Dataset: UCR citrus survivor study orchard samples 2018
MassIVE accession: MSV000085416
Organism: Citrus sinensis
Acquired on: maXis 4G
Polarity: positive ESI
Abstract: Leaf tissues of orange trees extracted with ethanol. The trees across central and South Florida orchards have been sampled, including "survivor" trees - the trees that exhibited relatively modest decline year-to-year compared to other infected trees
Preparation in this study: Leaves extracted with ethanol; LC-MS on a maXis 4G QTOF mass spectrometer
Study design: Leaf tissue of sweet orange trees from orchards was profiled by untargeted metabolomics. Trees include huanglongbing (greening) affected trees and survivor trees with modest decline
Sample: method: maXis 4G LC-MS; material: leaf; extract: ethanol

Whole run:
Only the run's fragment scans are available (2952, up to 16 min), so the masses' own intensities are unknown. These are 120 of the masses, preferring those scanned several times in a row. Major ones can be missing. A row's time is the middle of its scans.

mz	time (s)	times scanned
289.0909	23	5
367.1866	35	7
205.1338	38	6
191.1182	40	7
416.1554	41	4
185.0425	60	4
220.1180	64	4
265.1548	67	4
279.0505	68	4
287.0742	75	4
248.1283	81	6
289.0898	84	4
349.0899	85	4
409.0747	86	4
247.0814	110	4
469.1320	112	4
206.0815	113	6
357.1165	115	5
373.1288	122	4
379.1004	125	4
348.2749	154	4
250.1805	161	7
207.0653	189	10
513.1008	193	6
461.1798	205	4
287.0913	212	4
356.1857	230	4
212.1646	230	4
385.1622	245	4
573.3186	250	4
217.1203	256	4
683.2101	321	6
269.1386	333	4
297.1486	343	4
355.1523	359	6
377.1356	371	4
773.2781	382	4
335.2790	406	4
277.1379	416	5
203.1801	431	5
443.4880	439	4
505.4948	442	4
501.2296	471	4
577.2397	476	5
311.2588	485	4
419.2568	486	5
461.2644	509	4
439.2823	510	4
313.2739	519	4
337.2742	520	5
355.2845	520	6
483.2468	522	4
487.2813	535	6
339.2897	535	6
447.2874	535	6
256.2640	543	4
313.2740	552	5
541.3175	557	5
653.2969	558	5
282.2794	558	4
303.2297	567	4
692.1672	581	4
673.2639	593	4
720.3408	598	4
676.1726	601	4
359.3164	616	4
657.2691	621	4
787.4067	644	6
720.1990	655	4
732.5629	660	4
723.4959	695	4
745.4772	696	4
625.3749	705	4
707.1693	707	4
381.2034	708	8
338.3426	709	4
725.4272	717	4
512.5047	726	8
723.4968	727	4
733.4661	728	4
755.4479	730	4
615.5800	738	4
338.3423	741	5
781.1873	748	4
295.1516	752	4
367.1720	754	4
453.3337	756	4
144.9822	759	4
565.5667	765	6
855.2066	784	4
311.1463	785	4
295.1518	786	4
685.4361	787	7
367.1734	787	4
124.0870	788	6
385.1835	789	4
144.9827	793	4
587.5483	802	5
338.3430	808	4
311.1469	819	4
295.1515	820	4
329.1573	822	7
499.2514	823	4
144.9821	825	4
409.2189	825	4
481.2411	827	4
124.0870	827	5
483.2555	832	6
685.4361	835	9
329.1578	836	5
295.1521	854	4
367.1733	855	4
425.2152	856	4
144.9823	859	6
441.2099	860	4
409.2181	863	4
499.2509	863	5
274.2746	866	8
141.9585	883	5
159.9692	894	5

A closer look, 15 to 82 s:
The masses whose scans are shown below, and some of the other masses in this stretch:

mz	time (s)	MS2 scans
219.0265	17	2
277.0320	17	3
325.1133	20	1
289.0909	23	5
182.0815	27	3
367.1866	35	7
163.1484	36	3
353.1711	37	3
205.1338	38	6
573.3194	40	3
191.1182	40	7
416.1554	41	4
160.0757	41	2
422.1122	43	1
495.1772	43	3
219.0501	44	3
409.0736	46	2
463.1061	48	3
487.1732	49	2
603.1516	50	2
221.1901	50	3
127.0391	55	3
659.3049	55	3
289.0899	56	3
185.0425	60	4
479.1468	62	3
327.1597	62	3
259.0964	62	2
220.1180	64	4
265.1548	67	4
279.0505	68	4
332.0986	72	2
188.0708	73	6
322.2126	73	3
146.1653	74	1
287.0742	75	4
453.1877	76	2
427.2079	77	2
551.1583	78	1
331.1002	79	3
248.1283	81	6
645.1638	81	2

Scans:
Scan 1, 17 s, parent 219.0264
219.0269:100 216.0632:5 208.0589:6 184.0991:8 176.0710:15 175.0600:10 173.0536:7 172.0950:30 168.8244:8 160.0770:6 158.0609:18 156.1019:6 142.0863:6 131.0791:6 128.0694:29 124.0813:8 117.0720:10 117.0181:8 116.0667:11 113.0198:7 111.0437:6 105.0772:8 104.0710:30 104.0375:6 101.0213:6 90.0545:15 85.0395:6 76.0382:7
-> By mass alone: 90.0545 C3H8NO2+, 85.0395 C3H5N2O+.

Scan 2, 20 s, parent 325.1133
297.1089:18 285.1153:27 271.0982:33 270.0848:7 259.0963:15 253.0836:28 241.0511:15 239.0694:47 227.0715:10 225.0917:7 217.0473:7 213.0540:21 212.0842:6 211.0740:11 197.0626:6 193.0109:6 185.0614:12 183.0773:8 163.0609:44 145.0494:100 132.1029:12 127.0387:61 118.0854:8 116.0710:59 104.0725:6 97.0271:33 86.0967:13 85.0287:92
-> Losses from the precursor: C6H10O5 to 163.0609, C6H12O6 to 145.0494. By mass alone: 118.0854 C5H12NO2+, 116.0710 C5H10NO2+, 86.0967 C5H12N+, 85.0287 C4H5O2+.

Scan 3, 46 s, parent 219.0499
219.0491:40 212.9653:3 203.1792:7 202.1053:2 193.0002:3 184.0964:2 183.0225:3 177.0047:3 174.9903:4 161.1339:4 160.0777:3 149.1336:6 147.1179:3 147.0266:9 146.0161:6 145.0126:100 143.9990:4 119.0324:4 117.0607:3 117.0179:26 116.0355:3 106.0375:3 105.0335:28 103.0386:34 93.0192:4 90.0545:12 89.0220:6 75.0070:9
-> Assigned ions: 145.0126 C5H5O5+, 103.0386 C4H7O3+. Ion formula probably C8H11O7+. Estimated probability 0.63.

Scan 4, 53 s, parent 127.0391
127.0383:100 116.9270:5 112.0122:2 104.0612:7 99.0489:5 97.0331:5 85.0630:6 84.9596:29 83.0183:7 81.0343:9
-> Ion formula C6H7O3+; adduct and structure open. This scan alone may not settle the call.

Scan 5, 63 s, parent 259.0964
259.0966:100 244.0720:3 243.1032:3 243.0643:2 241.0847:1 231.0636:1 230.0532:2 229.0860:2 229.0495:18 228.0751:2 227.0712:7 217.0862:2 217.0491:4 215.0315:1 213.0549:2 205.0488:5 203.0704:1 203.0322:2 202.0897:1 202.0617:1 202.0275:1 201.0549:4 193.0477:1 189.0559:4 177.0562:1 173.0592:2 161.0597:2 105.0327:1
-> Assigned product ions: 229.0495 C13H9O4+, 227.0712 C14H11O3+, 205.0488 C11H9O4+. Ion formula C15H15O4+; adduct and structure open. Estimated probability 1.00. Class: Coumarins and derivatives.

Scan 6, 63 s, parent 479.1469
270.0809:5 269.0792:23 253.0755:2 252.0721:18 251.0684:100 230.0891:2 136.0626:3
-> Ion formula C28H24NaO6+; adduct and structure open. Estimated probability 0.99. Class: Coumarins and derivatives.

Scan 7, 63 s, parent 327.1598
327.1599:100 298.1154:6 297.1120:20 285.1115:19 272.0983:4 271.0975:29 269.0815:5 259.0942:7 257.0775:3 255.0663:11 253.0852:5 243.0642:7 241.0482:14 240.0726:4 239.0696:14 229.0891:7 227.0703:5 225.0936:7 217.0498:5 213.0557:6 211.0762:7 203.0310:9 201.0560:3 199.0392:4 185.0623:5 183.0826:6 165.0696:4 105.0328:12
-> Fragments: 297.1120 C18H17O4+, 285.1115 C17H17O4+, 271.0975 C16H15O4+, 241.0482 C14H9O4+, 239.0696 C15H11O3+, 105.0328 C7H5O+. C20H23O4+; most likely C20H22O4 as [M+H]+. No structure assigned. Estimated probability 0.95.
Candidates for C20H22O4 [M+H]+, with the chance of each: 29% Dentatin, C=CC(C)(C)c1c2c(c(OC)c3ccc(=O)oc13)C=CC(C)(C)O2; 17% C=CC(C)(C)c1c(OC)c2c(c3ccc(=O)oc13)OC(C)(C)C=C2; 54% not listed

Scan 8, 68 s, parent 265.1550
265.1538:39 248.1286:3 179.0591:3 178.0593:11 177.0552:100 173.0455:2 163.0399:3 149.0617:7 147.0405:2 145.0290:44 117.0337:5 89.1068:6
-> Neutral losses: H3N (ammonia) to 248.1286, C10H8O3 (a feruloyl unit) to 89.1068. Characteristic ions: 177.0552 feruloyl acylium. Feruloylputrescine, C14H20N2O3, [M+H]+, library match (level 2). SMILES COc1cc(C=CC(=O)NCCCCN)ccc1O. (Phenylpropanoids and polyketides / Cinnamic acids and derivatives)

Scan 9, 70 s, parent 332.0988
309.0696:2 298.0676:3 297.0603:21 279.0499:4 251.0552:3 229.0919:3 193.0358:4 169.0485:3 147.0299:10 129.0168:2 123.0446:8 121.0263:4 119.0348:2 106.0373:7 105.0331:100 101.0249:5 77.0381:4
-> Peaks explained: 297.0603 C13H13O8+, 279.0499 C13H11O7+, 123.0446 C7H7O2+, 105.0331 C7H5O+. C13H18NO9+; most likely C13H14O9 as [M+NH4]+. No structure assigned. Estimated probability 0.97.
Candidates for C13H14O9 [M+NH4]+, with the chance of each: 50% 2-benzoyloxy-3,4,5-trihydroxyhexanedioic acid, O=C(OC(C(=O)O)C(O)C(O)C(O)C(=O)O)c1ccccc1; 4% O=C(OC(C(O)C(=O)O)C(O)C(O)C(=O)O)c1ccccc1 (in silico); 46% not listed

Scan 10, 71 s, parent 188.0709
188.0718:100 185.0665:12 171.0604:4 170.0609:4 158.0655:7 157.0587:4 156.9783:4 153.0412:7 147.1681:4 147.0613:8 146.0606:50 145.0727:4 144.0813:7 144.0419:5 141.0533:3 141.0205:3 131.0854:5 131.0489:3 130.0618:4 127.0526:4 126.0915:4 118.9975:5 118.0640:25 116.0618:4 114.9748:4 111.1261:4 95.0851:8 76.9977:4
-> Fragments: 146.0606 C9H8NO+, 118.0640 C8H8N+. Ion formula C11H10NO2+; adduct and structure open. Estimated probability 1.00.

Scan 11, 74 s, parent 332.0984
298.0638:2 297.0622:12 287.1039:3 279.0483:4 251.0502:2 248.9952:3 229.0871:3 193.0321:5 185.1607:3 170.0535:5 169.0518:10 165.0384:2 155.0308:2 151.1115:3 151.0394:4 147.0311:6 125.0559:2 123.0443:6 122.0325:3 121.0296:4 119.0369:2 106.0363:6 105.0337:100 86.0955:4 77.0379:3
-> Assigned ions: 123.0443 C7H7O2+, 105.0337 C7H5O+. C13H18NO9+; most likely C13H14O9 as [M+NH4]+. No structure assigned. Estimated probability 0.94.
Candidates for C13H14O9 [M+NH4]+, with the chance of each: 50% 2-benzoyloxy-3,4,5-trihydroxyhexanedioic acid, O=C(OC(C(=O)O)C(O)C(O)C(O)C(=O)O)c1ccccc1; 4% O=C(OC(C(O)C(=O)O)C(O)C(O)C(=O)O)c1ccccc1 (in silico); 46% not listed

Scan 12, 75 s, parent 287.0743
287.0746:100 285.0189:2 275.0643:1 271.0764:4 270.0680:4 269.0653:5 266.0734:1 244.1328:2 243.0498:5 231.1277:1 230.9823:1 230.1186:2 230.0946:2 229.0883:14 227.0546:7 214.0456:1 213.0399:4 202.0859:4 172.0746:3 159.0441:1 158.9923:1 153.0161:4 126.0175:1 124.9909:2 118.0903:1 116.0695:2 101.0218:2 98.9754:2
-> Ion formula probably C10H16NaO8+. This scan alone may not settle the call.

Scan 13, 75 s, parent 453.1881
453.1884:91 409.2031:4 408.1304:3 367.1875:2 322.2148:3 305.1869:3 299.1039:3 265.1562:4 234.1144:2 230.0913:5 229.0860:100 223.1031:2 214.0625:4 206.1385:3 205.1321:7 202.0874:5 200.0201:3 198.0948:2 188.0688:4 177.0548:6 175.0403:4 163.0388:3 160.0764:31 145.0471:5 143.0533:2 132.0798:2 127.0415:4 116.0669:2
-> C21H29N2O9+; most likely C21H28N2O9 as [M+H]+. No structure assigned. This scan alone may not settle the call. Estimated probability 0.85.
Candidates for C21H28N2O9 [M+H]+, with the chance of each: 10% CN(C)CCc1c[nH]c2ccc(OC3OC(COC(=O)CC(=O)O)C(O)C(O)C3O)cc12 (in silico); 5% CN(C)CCc1c[nH]c2cccc(OC3OC(COC(=O)CC(=O)O)C(O)C(O)C3O)c12 (in silico); 85% not listed

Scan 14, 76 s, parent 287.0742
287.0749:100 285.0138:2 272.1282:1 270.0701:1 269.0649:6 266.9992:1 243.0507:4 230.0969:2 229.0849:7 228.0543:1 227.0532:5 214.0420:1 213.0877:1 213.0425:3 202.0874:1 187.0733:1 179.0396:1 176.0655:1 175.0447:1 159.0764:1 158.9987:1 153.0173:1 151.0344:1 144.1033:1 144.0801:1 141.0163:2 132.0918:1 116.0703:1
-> Ion formula probably C10H16NaO8+. This scan alone may not settle the call.

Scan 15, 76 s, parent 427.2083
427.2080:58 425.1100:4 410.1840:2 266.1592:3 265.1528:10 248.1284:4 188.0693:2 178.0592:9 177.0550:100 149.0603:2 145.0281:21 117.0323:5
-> Peaks explained: 177.0550 C10H9O3+, 145.0281 C9H5O2+. C20H31N2O8+; most likely C20H30N2O8 as [M+H]+. No structure assigned. Estimated probability 0.91. Class: Cinnamic acids and derivatives.
Candidates for C20H30N2O8 [M+H]+, with the chance of each: 21% COc1cc(C=CC(=O)NCCCCNCC(=O)C(O)C(O)C(O)CO)ccc1O (in silico); 79% not listed

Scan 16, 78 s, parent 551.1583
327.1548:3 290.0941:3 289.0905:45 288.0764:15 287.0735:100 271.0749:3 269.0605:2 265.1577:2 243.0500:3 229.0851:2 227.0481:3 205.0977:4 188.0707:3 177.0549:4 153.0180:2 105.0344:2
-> Ranked ion formulas (unconfirmed): C28H28N2O8P+, score 0.19.

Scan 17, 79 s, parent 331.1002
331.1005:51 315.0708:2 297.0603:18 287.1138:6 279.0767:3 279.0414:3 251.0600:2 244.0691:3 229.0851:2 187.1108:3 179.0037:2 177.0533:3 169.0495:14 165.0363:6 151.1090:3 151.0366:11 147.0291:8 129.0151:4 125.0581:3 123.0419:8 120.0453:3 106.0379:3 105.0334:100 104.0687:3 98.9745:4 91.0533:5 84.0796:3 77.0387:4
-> C12H20NaO9+; most likely C12H20O9 as [M+Na]+. No structure assigned. This scan alone may not settle the call. Estimated probability 0.73.

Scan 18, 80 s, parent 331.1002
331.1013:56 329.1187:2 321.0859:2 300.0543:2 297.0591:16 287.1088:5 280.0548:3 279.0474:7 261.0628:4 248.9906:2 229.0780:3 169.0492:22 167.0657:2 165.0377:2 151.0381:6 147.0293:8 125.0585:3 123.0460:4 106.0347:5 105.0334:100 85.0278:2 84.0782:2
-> C12H20NaO9+; most likely C12H20O9 as [M+Na]+. No structure assigned. This scan alone may not settle the call. Estimated probability 0.73.

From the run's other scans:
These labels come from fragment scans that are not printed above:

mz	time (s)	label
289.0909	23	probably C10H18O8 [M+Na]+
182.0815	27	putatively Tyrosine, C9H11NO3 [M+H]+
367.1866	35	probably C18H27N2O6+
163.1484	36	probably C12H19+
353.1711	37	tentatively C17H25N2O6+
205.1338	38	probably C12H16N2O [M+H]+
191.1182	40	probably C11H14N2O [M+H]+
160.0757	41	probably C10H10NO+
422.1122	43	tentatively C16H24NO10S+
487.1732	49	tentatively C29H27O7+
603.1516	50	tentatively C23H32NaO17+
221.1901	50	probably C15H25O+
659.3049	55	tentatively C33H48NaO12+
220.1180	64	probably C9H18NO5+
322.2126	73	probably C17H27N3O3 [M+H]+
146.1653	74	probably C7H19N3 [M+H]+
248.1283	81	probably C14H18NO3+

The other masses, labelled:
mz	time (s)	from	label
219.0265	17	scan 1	unassigned
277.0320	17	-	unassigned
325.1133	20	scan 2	unassigned
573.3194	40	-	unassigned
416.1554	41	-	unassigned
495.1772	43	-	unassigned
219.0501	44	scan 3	tentatively C8H11O7+
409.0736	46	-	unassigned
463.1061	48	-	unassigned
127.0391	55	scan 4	probably C6H7O3+
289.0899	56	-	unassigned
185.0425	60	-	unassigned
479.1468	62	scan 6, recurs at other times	C28H24NaO6+ (perhaps background, or a peak's tail)
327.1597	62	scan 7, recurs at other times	probably C20H22O4 [M+H]+ (perhaps background, or a peak's tail)
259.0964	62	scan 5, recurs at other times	C15H15O4+ (perhaps background, or a peak's tail)
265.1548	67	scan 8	putatively Feruloylputrescine, C14H20N2O3 [M+H]+
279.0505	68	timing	probably [M+H-2H2O]+ of the molecule that gives 332.0986 (C13H14O9)
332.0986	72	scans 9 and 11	probably C13H14O9 [M+NH4]+
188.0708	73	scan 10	C11H10NO2+
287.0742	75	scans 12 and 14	tentatively C10H16NaO8+
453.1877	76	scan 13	probably C21H28N2O9 [M+H]+
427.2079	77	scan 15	probably C20H30N2O8 [M+H]+
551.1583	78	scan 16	unassigned
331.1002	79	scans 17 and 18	probably C12H20O9 [M+Na]+
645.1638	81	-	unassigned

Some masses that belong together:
- At 72 s, 2 masses probably come from one molecule, C13H14O9: 332.0986 [M+NH4]+ and 279.0505 [M+H-2H2O]+.